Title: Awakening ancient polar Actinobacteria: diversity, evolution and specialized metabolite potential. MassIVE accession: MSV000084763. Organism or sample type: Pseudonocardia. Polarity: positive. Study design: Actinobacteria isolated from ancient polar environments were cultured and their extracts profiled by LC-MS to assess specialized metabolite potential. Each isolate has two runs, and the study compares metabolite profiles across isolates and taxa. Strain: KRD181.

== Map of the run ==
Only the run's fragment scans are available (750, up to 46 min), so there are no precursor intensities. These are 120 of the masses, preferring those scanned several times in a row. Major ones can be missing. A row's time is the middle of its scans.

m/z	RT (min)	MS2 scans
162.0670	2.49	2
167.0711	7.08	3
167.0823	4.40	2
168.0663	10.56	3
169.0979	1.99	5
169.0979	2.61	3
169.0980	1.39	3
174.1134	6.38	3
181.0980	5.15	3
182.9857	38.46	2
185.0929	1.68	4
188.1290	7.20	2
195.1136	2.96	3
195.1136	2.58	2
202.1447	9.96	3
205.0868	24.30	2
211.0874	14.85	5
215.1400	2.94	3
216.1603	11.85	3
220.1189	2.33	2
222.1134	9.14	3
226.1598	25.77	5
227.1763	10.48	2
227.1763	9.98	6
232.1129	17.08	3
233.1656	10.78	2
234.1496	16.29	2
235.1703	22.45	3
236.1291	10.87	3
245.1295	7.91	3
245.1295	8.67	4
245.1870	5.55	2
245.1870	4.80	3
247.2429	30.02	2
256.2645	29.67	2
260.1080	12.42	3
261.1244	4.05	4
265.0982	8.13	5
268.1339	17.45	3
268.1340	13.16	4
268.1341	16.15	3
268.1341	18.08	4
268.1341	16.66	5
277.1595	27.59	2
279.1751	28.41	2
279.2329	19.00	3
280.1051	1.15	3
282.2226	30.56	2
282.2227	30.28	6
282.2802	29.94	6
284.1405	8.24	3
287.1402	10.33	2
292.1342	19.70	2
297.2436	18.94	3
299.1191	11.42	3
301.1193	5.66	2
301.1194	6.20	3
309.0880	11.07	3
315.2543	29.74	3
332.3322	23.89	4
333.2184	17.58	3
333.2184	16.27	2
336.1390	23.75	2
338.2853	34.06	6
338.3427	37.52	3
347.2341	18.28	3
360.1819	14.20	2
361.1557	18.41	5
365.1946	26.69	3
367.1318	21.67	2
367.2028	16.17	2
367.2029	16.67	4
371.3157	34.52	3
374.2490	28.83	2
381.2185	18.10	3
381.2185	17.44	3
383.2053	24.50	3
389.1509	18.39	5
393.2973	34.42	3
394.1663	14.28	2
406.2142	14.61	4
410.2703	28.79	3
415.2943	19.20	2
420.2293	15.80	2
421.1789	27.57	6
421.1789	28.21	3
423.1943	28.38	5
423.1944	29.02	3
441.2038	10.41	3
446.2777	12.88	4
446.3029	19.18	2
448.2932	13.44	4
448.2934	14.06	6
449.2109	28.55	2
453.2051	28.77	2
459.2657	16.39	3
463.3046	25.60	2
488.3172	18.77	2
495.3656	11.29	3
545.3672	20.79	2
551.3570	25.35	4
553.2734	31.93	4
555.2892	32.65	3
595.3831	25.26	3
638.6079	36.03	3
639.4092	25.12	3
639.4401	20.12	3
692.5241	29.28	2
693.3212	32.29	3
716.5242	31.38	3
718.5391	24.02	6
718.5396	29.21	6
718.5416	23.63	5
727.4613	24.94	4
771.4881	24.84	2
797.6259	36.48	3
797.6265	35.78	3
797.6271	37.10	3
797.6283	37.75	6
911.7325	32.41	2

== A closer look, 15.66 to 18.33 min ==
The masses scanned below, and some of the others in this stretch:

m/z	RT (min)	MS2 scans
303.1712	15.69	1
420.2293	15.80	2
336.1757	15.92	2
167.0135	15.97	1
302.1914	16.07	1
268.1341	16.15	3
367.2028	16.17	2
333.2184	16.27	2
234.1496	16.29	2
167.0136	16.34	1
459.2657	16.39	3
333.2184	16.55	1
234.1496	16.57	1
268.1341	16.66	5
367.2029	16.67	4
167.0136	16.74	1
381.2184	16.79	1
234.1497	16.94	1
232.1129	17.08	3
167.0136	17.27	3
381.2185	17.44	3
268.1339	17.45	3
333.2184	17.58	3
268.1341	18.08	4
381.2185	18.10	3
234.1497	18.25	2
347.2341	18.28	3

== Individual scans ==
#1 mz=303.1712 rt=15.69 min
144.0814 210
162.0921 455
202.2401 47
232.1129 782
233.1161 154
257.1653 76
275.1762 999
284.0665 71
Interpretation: Ion formula probably C17H23N2O3+.
Fragment ions: 144.0814 C10H10N+ | 162.0921 C10H12NO+ | 232.1129 C17H14N+ | 257.1653 C16H21N2O+ | 275.1762 C16H23N2O2+

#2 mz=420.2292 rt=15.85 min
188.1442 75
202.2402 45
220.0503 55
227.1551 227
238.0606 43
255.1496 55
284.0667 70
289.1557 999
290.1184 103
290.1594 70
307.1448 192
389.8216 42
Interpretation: Ion C25H30N3O3+, likely [M+H]+ of C25H29N3O3; structure open. Class: Carboxylic acids and derivatives.
Fragment ions: 188.1442 C13H18N+ | 227.1551 C15H19N2+ | 255.1496 C16H19N2O+ | 289.1557 C16H21N2O3+ | 290.1184 C19H16NO2+ | 307.1448 C19H19N2O2+

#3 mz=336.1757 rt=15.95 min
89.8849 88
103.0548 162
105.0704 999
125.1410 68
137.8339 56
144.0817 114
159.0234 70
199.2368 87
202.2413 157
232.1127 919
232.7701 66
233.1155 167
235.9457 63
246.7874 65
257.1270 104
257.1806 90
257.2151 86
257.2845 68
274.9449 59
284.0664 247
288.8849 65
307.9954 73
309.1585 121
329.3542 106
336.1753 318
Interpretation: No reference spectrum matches. Ranked ion formulas (unconfirmed): C25H22N+ 0.27. Low-mass fragments fit 144.0817 C10H10N+, 105.0704 C8H9+, 103.0548 C8H7+.

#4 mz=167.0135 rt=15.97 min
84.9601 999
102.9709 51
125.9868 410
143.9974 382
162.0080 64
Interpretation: Reads as inorganic or metal-containing ion.

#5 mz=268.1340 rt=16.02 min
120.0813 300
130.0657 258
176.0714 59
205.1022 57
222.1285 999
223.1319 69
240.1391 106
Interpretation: Ion C17H18NO2+, likely [M+H]+ of C17H17NO2; structure open.
Fragment ions: 120.0813 C8H10N+ | 130.0657 C9H8N+ | 176.0714 C10H10NO2+ | 205.1022 C16H13+ | 222.1285 C16H16N+ | 240.1391 C16H18NO+
Structure candidates for C17H17NO2 [M+H]+, most likely first: 2-(1,3-dihydroisoindol-2-yl)-3-phenylpropanoic acid, O=C(O)C(Cc1ccccc1)N1Cc2ccccc2C1 17% | 1-benzyl-1,2,3,4-tetrahydroisoquinoline-3-carboxylic acid, O=C(O)C1Cc2ccccc2C(Cc2ccccc2)N1 6% | O=C(O)C(Cc1ccccc1)NC=Cc1ccccc1 (in silico) 3% | not listed 74%

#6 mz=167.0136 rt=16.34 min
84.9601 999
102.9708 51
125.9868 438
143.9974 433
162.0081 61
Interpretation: Reads as inorganic or metal-containing ion.

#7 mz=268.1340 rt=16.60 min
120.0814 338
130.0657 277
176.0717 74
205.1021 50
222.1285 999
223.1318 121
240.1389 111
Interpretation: Ion C17H18NO2+, likely [M+H]+ of C17H17NO2; structure open.
Fragment ions: 120.0814 C8H10N+ | 130.0657 C9H8N+ | 176.0717 C10H10NO2+ | 205.1021 C16H13+ | 222.1285 C16H16N+ | 240.1389 C16H18NO+
Structure candidates for C17H17NO2 [M+H]+, most likely first: 2-(1,3-dihydroisoindol-2-yl)-3-phenylpropanoic acid, O=C(O)C(Cc1ccccc1)N1Cc2ccccc2C1 17% | 1-benzyl-1,2,3,4-tetrahydroisoquinoline-3-carboxylic acid, O=C(O)C1Cc2ccccc2C(Cc2ccccc2)N1 6% | O=C(O)C(Cc1ccccc1)NC=Cc1ccccc1 (in silico) 3% | not listed 74%

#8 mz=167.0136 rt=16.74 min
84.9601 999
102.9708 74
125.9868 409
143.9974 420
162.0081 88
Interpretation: Reads as inorganic or metal-containing ion.

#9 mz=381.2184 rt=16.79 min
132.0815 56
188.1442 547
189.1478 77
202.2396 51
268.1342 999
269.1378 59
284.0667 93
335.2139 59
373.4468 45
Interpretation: Ion formula probably C23H29N2O3+. This scan alone may not settle the call.
Fragment ions: 132.0815 C9H10N+ | 188.1442 C13H18N+ | 268.1342 C17H18NO2+ | 335.2139 C22H27N2O+

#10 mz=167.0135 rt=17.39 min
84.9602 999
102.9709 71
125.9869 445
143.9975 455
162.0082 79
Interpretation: Reads as inorganic or metal-containing ion.

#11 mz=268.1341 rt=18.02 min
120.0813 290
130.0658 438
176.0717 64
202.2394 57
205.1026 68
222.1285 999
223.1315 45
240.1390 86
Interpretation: Ion formula probably C17H18NO2+. May be an in-source fragment.
Fragment ions: 120.0813 C8H10N+ | 130.0658 C9H8N+ | 176.0717 C10H10NO2+ | 205.1026 C16H13+ | 222.1285 C16H16N+ | 240.1390 C16H18NO+

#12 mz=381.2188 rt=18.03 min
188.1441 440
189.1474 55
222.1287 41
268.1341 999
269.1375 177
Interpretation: Ion C23H29N2O3+, likely [M+H]+ of C23H28N2O3; structure open. Class: Carboxylic acids and derivatives.
Fragment ions: 188.1441 C13H18N+ | 222.1287 C16H16N+ | 268.1341 C17H18NO2+

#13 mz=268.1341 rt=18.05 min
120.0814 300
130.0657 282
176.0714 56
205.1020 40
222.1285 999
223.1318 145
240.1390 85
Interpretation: Ion formula probably C17H18NO2+. May be an in-source fragment.
Fragment ions: 120.0814 C8H10N+ | 130.0657 C9H8N+ | 176.0714 C10H10NO2+ | 205.1020 C16H13+ | 222.1285 C16H16N+ | 240.1390 C16H18NO+

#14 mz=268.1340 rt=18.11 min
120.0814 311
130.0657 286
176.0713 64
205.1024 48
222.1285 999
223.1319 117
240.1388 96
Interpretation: Ion formula probably C17H18NO2+. May be an in-source fragment.
Fragment ions: 120.0814 C8H10N+ | 130.0657 C9H8N+ | 176.0713 C10H10NO2+ | 205.1024 C16H13+ | 222.1285 C16H16N+ | 240.1388 C16H18NO+

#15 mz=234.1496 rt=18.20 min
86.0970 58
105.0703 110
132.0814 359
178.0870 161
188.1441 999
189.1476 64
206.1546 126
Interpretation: Composition C14H20NO2+; not identified further.
Fragment ions: 86.0970 C5H12N+ | 105.0703 C8H9+ | 132.0814 C9H10N+ | 178.0870 C10H12NO2+ | 188.1441 C13H18N+ | 206.1546 C13H20NO+

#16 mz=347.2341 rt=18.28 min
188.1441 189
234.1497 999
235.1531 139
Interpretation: Ion C20H31N2O3+, likely [M+H]+ of C20H30N2O3; structure open. Class: Carboxylic acids and derivatives.
Fragment ions: 188.1441 C13H18N+ | 234.1497 C14H20NO2+
Structure candidates for C20H30N2O3 [M+H]+, most likely first: CC(C)CC(NC(Cc1ccccc1)C(=O)N1CCCCC1)C(=O)O (in silico) 11% | not listed 89%

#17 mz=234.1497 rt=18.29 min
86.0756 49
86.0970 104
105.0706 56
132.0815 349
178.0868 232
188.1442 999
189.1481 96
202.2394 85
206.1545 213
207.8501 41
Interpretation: Composition C14H20NO2+; not identified further.
Fragment ions: 86.0970 C5H12N+ | 105.0706 C8H9+ | 132.0815 C9H10N+ | 178.0868 C10H12NO2+ | 188.1442 C13H18N+ | 206.1545 C13H20NO+

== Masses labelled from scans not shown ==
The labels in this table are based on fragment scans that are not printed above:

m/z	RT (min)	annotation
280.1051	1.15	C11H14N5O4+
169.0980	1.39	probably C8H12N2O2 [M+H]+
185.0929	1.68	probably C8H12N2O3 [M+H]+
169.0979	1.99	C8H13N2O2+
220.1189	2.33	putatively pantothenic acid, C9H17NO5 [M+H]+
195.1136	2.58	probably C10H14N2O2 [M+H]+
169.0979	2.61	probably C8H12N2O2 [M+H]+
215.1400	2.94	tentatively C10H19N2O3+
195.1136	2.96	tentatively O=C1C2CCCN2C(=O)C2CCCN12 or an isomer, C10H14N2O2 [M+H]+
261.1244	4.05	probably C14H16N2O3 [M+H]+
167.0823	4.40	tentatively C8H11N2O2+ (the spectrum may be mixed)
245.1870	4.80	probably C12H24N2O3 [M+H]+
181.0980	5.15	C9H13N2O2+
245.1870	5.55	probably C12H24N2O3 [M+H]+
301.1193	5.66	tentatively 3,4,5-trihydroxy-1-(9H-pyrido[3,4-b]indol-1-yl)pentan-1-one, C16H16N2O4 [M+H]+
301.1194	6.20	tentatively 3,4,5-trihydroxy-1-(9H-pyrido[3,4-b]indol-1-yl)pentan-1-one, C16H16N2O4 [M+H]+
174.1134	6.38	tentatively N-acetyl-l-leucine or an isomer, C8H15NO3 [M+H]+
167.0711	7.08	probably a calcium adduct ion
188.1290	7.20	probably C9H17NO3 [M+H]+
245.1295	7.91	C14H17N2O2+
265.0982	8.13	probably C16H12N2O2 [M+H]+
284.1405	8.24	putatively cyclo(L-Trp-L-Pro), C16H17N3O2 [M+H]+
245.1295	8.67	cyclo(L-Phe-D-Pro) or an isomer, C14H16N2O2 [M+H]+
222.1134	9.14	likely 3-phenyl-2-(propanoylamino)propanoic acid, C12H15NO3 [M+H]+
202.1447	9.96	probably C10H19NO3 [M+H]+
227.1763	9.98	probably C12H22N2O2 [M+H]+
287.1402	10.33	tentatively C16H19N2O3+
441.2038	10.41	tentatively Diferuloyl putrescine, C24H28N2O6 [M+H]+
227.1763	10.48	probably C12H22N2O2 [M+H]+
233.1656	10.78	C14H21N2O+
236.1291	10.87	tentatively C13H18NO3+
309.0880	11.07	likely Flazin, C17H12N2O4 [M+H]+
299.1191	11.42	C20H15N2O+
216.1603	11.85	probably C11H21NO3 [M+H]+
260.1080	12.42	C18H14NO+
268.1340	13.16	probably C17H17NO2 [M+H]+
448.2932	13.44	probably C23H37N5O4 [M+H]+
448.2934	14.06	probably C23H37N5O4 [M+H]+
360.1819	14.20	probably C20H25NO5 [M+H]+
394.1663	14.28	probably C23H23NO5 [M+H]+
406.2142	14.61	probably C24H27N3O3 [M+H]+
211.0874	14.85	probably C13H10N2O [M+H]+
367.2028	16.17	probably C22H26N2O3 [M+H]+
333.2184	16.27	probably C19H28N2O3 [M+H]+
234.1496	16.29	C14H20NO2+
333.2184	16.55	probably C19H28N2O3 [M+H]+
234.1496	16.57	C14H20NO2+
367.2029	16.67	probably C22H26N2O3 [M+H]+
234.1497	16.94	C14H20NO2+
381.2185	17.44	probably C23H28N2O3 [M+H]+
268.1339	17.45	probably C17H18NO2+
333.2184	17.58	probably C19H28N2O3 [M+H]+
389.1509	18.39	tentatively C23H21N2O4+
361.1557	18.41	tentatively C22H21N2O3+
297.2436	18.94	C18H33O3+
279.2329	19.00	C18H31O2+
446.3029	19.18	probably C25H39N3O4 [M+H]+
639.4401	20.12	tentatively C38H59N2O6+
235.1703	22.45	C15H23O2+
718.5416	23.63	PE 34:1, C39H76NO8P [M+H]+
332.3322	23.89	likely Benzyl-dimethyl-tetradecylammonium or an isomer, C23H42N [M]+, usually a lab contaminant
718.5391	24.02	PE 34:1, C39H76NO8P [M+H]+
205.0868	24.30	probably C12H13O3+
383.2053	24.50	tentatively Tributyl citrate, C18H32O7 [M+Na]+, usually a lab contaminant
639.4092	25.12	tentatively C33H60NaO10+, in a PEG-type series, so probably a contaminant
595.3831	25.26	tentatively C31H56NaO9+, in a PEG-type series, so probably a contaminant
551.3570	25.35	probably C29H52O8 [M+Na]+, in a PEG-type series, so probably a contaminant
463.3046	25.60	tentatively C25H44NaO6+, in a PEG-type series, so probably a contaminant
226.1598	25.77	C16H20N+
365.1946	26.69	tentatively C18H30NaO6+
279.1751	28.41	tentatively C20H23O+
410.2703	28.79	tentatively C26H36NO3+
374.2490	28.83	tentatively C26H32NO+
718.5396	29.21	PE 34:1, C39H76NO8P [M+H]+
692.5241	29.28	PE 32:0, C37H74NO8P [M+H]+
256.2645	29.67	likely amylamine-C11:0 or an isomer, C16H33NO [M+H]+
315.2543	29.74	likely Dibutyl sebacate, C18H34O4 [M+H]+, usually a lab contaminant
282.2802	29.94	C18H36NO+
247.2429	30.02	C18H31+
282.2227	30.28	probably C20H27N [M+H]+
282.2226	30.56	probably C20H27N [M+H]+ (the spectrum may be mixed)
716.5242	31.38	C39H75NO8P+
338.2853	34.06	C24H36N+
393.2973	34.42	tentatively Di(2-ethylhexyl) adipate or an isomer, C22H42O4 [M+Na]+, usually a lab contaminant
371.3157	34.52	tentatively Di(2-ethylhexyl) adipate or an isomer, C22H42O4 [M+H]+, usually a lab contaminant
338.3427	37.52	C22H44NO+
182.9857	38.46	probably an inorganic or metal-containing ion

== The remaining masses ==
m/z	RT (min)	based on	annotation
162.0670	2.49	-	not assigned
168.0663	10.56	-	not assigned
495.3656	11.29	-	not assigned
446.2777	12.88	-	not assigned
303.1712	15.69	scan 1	tentatively C17H23N2O3+
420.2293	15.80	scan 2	probably C25H29N3O3 [M+H]+
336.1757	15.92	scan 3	not assigned
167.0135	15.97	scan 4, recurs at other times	probably an inorganic or metal-containing ion (perhaps background, or a peak's tail)
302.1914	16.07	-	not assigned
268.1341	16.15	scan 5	probably C17H17NO2 [M+H]+
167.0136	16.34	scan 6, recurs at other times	probably an inorganic or metal-containing ion (perhaps background, or a peak's tail)
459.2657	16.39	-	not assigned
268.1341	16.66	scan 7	probably C17H17NO2 [M+H]+
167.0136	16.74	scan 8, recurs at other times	probably an inorganic or metal-containing ion (perhaps background, or a peak's tail)
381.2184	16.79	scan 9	tentatively C23H29N2O3+
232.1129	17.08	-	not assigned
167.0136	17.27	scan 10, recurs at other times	probably an inorganic or metal-containing ion (perhaps background, or a peak's tail)
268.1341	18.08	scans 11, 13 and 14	tentatively C17H18NO2+
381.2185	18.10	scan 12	probably C23H28N2O3 [M+H]+
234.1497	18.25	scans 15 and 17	C14H20NO2+
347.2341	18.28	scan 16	probably C20H30N2O3 [M+H]+
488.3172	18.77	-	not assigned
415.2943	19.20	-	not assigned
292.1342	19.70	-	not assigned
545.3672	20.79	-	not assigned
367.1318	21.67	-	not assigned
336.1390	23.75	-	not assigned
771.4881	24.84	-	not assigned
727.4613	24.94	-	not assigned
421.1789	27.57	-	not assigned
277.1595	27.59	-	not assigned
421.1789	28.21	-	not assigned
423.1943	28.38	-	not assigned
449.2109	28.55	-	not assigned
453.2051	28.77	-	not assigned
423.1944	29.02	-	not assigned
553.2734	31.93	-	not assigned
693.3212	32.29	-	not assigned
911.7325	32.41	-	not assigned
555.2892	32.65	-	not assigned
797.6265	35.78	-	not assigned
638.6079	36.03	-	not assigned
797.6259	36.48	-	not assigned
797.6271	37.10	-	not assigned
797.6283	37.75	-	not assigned